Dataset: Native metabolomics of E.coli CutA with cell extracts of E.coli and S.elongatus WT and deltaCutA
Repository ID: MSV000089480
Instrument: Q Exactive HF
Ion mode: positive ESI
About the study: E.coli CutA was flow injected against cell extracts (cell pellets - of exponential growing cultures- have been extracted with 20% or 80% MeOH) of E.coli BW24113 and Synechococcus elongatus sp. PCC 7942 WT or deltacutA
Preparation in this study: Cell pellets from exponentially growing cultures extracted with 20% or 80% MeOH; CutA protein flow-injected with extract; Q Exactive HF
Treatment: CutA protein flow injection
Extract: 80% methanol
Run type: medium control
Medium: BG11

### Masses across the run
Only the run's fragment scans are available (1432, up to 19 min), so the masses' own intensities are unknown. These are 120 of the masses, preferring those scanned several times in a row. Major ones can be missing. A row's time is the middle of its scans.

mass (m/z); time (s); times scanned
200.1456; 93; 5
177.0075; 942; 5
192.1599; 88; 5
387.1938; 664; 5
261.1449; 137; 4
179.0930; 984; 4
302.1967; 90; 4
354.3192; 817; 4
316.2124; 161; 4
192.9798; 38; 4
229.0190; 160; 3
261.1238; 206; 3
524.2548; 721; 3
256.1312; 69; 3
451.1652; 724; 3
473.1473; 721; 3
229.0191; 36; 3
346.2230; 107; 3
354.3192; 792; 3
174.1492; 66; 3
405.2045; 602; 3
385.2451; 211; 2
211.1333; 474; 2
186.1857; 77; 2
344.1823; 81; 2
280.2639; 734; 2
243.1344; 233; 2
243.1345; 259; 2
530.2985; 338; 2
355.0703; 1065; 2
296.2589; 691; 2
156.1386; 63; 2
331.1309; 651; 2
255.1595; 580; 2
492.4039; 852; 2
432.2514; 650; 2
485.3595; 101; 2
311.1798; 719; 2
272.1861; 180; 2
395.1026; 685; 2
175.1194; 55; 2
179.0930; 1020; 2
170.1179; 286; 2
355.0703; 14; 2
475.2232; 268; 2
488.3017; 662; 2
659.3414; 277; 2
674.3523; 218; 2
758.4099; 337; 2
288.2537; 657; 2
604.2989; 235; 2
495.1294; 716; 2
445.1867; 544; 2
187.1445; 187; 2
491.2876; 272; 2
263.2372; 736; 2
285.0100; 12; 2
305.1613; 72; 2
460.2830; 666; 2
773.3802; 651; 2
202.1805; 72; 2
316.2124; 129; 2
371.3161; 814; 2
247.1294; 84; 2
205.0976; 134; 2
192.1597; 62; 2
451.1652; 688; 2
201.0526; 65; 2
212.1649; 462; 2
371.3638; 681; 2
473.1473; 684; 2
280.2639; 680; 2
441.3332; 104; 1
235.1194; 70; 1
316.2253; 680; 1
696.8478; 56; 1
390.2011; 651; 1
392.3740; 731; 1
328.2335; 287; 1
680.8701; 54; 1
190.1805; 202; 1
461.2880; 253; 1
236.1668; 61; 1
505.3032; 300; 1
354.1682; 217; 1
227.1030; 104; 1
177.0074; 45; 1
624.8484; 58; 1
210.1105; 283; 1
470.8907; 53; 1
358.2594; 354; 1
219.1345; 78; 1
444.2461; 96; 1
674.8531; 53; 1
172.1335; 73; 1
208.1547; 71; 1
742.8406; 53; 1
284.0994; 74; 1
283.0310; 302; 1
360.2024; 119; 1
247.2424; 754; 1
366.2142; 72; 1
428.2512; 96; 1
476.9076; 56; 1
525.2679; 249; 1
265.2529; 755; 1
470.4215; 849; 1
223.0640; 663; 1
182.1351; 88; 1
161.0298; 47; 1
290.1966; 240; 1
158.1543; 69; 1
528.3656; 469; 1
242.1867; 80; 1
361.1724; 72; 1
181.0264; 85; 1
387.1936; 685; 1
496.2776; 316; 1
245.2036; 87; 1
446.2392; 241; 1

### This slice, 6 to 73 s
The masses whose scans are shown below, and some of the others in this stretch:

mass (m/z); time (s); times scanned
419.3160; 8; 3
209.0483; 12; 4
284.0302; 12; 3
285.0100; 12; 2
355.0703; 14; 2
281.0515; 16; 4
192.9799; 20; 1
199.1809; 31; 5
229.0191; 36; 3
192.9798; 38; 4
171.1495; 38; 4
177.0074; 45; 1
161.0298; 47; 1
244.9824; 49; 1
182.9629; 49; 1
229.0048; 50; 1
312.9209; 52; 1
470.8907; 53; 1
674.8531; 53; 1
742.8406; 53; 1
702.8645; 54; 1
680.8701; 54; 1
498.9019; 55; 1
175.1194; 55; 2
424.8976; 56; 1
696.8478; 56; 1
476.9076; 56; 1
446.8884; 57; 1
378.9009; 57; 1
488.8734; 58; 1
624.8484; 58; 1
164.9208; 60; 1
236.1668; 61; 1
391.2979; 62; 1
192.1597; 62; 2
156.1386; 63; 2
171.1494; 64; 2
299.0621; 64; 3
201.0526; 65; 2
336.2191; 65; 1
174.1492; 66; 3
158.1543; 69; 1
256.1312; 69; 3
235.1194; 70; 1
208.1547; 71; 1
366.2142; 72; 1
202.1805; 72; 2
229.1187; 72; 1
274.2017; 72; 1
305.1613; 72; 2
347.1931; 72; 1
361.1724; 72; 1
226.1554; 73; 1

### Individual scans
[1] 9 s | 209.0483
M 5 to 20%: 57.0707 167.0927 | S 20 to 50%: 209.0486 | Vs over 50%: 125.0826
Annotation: Reads as siloxane background ion. This scan alone may not settle the call. Estimated probability 0.93.

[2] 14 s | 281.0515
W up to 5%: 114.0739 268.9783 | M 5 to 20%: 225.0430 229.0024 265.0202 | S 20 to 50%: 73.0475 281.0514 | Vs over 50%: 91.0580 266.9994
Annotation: Reads as siloxane background ion. Estimated probability 0.95.

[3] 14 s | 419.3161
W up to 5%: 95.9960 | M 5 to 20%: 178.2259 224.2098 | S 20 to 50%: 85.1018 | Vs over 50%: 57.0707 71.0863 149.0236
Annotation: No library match. Formula: undetermined. Low-mass fragments fit 149.0236 C8H5O3+, 85.1018 C6H13+. Possible markers: 149.0236 (phthalate).

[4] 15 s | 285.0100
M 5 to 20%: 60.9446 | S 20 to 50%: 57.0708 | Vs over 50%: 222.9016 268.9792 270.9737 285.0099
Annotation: Reads as inorganic or metal-containing ion. Estimated probability 0.80.

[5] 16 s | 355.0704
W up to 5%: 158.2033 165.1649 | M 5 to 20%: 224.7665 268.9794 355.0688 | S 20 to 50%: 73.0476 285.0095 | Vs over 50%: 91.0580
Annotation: Reads as siloxane background ion. Estimated probability 0.95.

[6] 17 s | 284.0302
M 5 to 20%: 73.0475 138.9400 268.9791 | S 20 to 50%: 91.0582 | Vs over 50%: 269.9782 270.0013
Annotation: Reads as inorganic or metal-containing ion. This scan alone may not settle the call. Estimated probability 0.78.

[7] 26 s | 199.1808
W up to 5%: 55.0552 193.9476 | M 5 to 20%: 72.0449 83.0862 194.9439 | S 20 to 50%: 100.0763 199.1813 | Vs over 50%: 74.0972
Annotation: C11H23N2O+; most likely C11H22N2O as [M+H]+. No structure assigned. Estimated probability 0.95. Likely class: Organic carbonic acids and derivatives.
Assigned peaks: 199.1813 = C11H23N2O+ precursor | 100.0763 = C5H10NO+ | 83.0862 = C6H11+ | 74.0972 = C4H12N+ | 72.0449 = C3H6NO+
Structure candidates for C11H22N2O [M+H]+, most likely first: 3-cyclohexyl-1,1-diethylurea, CCN(CC)C(=O)NC1CCCCC1: 20% | something else: 80%

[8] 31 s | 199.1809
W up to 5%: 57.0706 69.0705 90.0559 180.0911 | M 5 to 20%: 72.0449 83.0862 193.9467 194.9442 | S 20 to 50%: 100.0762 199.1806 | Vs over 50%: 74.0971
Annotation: C11H23N2O+; most likely C11H22N2O as [M+H]+. No structure assigned. Estimated probability 0.94. Likely class: Organic carbonic acids and derivatives.
Assigned peaks: 199.1806 = C11H23N2O+ precursor | 100.0762 = C5H10NO+ | 83.0862 = C6H11+ | 74.0971 = C4H12N+ | 72.0449 = C3H6NO+ | 69.0705 = C5H9+
Structure candidates for C11H22N2O [M+H]+, most likely first: 3-cyclohexyl-1,1-diethylurea, CCN(CC)C(=O)NC1CCCCC1: 20% | something else: 80%

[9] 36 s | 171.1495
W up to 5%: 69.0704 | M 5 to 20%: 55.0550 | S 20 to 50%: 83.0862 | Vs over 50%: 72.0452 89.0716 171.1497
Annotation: C9H19N2O+; most likely C9H18N2O as [M+H]+. No structure assigned. Estimated probability 0.90.
Assigned peaks: 171.1497 = C9H19N2O+ precursor | 89.0716 = C3H9N2O+ | 83.0862 = C6H11+ | 72.0452 = C3H6NO+ | 55.0550 = C4H7+
Structure candidates for C9H18N2O [M+H]+, most likely first: 3-Cyclohexyl-1,1-dimethylurea, CN(C)C(=O)NC1CCCCC1: 28% | something else: 72%

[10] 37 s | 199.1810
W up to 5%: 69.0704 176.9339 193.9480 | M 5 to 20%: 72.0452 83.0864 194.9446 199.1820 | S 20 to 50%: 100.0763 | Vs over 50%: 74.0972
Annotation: C11H23N2O+; most likely C11H22N2O as [M+H]+. No structure assigned. Estimated probability 0.95. Likely class: Organic carbonic acids and derivatives.
Assigned peaks: 199.1820 = C11H23N2O+ precursor | 100.0763 = C5H10NO+ | 83.0864 = C6H11+ | 74.0972 = C4H12N+ | 72.0452 = C3H6NO+
Structure candidates for C11H22N2O [M+H]+, most likely first: 3-cyclohexyl-1,1-diethylurea, CCN(CC)C(=O)NC1CCCCC1: 20% | something else: 80%

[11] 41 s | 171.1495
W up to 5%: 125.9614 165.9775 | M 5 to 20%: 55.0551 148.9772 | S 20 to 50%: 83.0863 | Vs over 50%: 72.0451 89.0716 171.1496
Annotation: C9H19N2O+; most likely C9H18N2O as [M+H]+. No structure assigned. Estimated probability 0.91.
Assigned peaks: 171.1496 = C9H19N2O+ precursor | 89.0716 = C3H9N2O+ | 83.0863 = C6H11+ | 72.0451 = C3H6NO+ | 55.0551 = C4H7+
Structure candidates for C9H18N2O [M+H]+, most likely first: 3-Cyclohexyl-1,1-dimethylurea, CN(C)C(=O)NC1CCCCC1: 28% | something else: 72%

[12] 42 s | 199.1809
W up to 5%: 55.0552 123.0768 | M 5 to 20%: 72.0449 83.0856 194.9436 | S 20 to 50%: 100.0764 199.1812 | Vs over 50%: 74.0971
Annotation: C11H23N2O+; most likely C11H22N2O as [M+H]+. No structure assigned. Estimated probability 0.95. Likely class: Organic carbonic acids and derivatives.
Assigned peaks: 199.1812 = C11H23N2O+ precursor | 100.0764 = C5H10NO+ | 83.0856 = C6H11+ | 74.0971 = C4H12N+ | 72.0449 = C3H6NO+
Structure candidates for C11H22N2O [M+H]+, most likely first: 3-cyclohexyl-1,1-diethylurea, CCN(CC)C(=O)NC1CCCCC1: 20% | something else: 80%

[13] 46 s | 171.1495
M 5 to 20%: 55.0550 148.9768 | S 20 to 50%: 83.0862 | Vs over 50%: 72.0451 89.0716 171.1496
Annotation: C9H19N2O+; most likely C9H18N2O as [M+H]+. No structure assigned. Estimated probability 0.91.
Assigned peaks: 171.1496 = C9H19N2O+ precursor | 89.0716 = C3H9N2O+ | 83.0862 = C6H11+ | 72.0451 = C3H6NO+ | 55.0550 = C4H7+
Structure candidates for C9H18N2O [M+H]+, most likely first: 3-Cyclohexyl-1,1-dimethylurea, CN(C)C(=O)NC1CCCCC1: 28% | something else: 72%

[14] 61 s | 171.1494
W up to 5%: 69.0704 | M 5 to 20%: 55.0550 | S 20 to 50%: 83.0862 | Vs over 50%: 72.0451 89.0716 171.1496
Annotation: C9H19N2O+; most likely C9H18N2O as [M+H]+. No structure assigned. Estimated probability 0.90.
Assigned peaks: 171.1496 = C9H19N2O+ precursor | 89.0716 = C3H9N2O+ | 83.0862 = C6H11+ | 72.0451 = C3H6NO+ | 55.0550 = C4H7+
Structure candidates for C9H18N2O [M+H]+, most likely first: 3-Cyclohexyl-1,1-dimethylurea, CN(C)C(=O)NC1CCCCC1: 28% | something else: 72%

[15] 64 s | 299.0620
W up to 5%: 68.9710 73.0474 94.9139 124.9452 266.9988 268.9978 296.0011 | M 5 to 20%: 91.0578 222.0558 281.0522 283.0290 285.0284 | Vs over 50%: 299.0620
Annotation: Reads as metal adduct ion. Estimated probability 0.52.

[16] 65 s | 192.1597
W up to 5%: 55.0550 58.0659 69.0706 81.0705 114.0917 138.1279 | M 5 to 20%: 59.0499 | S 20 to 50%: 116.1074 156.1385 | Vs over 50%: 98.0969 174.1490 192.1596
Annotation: [M+H]+ of Triisopropanolamine (C9H21NO3); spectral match. CC(O)CN(CC(C)O)CC(C)O.
Assigned peaks: 192.1596 = C9H22NO3+ precursor | 174.1490 = C9H20NO2+ | 156.1385 = C9H18NO+ | 138.1279 = C9H16N+ | 116.1074 = C6H14NO+ | 114.0917 = C6H12NO+ | 98.0969 = C6H12N+ | 81.0705 = C6H9+ | 59.0499 = C3H7O+

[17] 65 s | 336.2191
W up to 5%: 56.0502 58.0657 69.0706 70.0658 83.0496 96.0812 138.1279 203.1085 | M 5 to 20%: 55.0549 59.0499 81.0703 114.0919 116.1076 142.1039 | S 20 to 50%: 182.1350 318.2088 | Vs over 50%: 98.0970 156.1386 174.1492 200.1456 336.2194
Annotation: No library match. Formula: undetermined. Losses from the precursor: H2O to 318.2088. Low-mass fragments fit 174.1492 C9H20NO2+, 156.1386 C9H18NO+, 116.1076 C6H14NO+, 114.0919 C6H12NO+, 98.0970 C6H12N+, 81.0703 C6H9+, 55.0549 C4H7+.

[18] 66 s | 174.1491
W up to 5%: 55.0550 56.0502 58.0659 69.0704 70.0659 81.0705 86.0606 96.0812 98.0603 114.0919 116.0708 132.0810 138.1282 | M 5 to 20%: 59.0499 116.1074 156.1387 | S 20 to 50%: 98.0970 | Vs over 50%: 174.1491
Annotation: Appears at about the same time as scan 16, and together they fit one molecule, C9H21NO3, as [M+H]+ there and [M+H-H2O]+ here. So this ion is probably C9H20NO2+.
Assigned peaks: 174.1491 = C9H20NO2+ precursor | 156.1387 = C9H18NO+ | 138.1282 = C9H16N+ | 116.1074 = C6H14NO+ | 116.0708 = C5H10NO2+ | 114.0919 = C6H12NO+ | 98.0970 = C6H12N+ | 96.0812 = C6H10N+ | 81.0705 = C6H9+ | 70.0659 = C4H8N+ | 69.0704 = C5H9+ | 59.0499 = C3H7O+ | 58.0659 = C3H8N+ | 56.0502 = C3H6N+ | 55.0550 = C4H7+

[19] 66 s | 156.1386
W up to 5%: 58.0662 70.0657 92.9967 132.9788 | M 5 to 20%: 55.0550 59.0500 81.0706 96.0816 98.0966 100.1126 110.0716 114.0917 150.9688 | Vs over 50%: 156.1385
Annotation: Appears at about the same time as scan 16, and the two masses fit one molecule, C9H21NO3, as [M+H]+ there and [M+H-2H2O]+ here. The ion is then C9H18NO+.
Assigned peaks: 156.1385 = C9H18NO+ precursor | 114.0917 = C6H12NO+ | 100.1126 = C6H14N+ | 98.0966 = C6H12N+ | 96.0816 = C6H10N+ | 81.0706 = C6H9+ | 70.0657 = C4H8N+ | 59.0500 = C3H7O+ | 58.0662 = C3H8N+ | 55.0550 = C4H7+

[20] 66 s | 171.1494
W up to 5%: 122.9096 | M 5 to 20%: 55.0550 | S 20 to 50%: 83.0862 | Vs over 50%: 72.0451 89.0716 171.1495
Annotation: C9H19N2O+; most likely C9H18N2O as [M+H]+. No structure assigned. Estimated probability 0.90.
Assigned peaks: 171.1495 = C9H19N2O+ precursor | 89.0716 = C3H9N2O+ | 83.0862 = C6H11+ | 72.0451 = C3H6NO+ | 55.0550 = C4H7+
Structure candidates for C9H18N2O [M+H]+, most likely first: 3-Cyclohexyl-1,1-dimethylurea, CN(C)C(=O)NC1CCCCC1: 28% | something else: 72%

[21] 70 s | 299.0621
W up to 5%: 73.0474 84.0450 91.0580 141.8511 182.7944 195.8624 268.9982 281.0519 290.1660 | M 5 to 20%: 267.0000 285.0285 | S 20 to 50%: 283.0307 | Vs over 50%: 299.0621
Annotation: Reads as metal adduct ion. Estimated probability 0.52.

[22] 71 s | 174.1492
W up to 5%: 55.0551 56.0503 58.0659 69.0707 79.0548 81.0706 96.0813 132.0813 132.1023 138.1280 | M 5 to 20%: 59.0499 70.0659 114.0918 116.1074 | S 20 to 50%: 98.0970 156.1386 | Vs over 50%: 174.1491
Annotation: Comes out with scan 16, and together they fit one molecule, C9H21NO3, as [M+H]+ there and [M+H-H2O]+ here. So this ion is probably C9H20NO2+.
Assigned peaks: 174.1491 = C9H20NO2+ precursor | 156.1386 = C9H18NO+ | 138.1280 = C9H16N+ | 132.1023 = C6H14NO2+ | 116.1074 = C6H14NO+ | 114.0918 = C6H12NO+ | 98.0970 = C6H12N+ | 96.0813 = C6H10N+ | 81.0706 = C6H9+ | 70.0659 = C4H8N+ | 69.0707 = C5H9+ | 59.0499 = C3H7O+ | 58.0659 = C3H8N+ | 56.0503 = C3H6N+ | 55.0551 = C4H7+

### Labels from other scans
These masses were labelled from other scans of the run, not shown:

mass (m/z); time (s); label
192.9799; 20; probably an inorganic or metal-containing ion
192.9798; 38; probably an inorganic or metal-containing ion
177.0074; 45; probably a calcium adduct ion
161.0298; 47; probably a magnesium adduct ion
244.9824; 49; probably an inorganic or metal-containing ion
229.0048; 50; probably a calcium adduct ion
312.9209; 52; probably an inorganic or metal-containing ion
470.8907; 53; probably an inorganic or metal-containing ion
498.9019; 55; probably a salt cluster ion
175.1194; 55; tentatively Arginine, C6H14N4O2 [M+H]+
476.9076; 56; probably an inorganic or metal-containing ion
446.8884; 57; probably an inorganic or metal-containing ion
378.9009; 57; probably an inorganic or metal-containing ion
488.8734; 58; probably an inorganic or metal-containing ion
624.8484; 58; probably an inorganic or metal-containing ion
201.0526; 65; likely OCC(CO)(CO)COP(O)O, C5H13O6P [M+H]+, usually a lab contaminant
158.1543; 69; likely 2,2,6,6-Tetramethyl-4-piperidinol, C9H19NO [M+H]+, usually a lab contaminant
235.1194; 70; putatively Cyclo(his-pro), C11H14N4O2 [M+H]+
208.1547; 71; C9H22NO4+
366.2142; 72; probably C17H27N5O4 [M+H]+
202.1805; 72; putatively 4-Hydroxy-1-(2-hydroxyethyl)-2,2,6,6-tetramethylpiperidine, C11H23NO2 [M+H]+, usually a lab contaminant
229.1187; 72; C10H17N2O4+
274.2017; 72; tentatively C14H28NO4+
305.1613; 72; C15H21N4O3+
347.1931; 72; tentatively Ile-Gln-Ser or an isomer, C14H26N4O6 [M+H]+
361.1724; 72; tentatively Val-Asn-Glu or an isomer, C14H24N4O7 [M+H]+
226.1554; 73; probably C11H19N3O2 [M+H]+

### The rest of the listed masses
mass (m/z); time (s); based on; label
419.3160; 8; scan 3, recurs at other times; unlabelled (perhaps background, or a peak's tail)
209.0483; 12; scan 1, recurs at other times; probably a siloxane background ion (perhaps background, or a peak's tail)
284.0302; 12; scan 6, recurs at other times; probably an inorganic or metal-containing ion (perhaps background, or a peak's tail)
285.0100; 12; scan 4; probably an inorganic or metal-containing ion
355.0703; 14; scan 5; probably a siloxane background ion
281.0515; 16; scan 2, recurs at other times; probably a siloxane background ion (perhaps background, or a peak's tail)
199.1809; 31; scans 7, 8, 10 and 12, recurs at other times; probably C11H22N2O [M+H]+ (perhaps background, or a peak's tail)
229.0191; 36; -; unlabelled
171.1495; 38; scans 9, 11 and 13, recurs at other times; probably C9H18N2O [M+H]+ (perhaps background, or a peak's tail)
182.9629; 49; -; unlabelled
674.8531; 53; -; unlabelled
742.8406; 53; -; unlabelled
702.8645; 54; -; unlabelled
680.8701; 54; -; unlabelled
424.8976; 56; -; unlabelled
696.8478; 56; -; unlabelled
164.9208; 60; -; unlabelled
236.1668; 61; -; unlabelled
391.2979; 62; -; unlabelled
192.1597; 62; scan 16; putatively Triisopropanolamine, C9H21NO3 [M+H]+, usually a lab contaminant
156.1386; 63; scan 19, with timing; probably [M+H-2H2O]+ of the molecule that gives 192.1597 (putatively Triisopropanolamine), usually a lab contaminant
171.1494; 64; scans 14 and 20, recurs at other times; probably C9H18N2O [M+H]+ (perhaps background, or a peak's tail)
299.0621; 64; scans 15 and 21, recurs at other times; probably a metal adduct ion (perhaps background, or a peak's tail)
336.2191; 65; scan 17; unlabelled
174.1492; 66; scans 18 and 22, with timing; probably [M+H-H2O]+ of the molecule that gives 192.1597 (putatively Triisopropanolamine), usually a lab contaminant
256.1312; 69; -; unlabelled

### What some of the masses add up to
- At 62 s, 3 masses probably come from one molecule, putatively Triisopropanolamine (C9H21NO3), usually a lab contaminant: 192.1597 [M+H]+, 174.1492 [M+H-H2O]+ and 156.1386 [M+H-2H2O]+.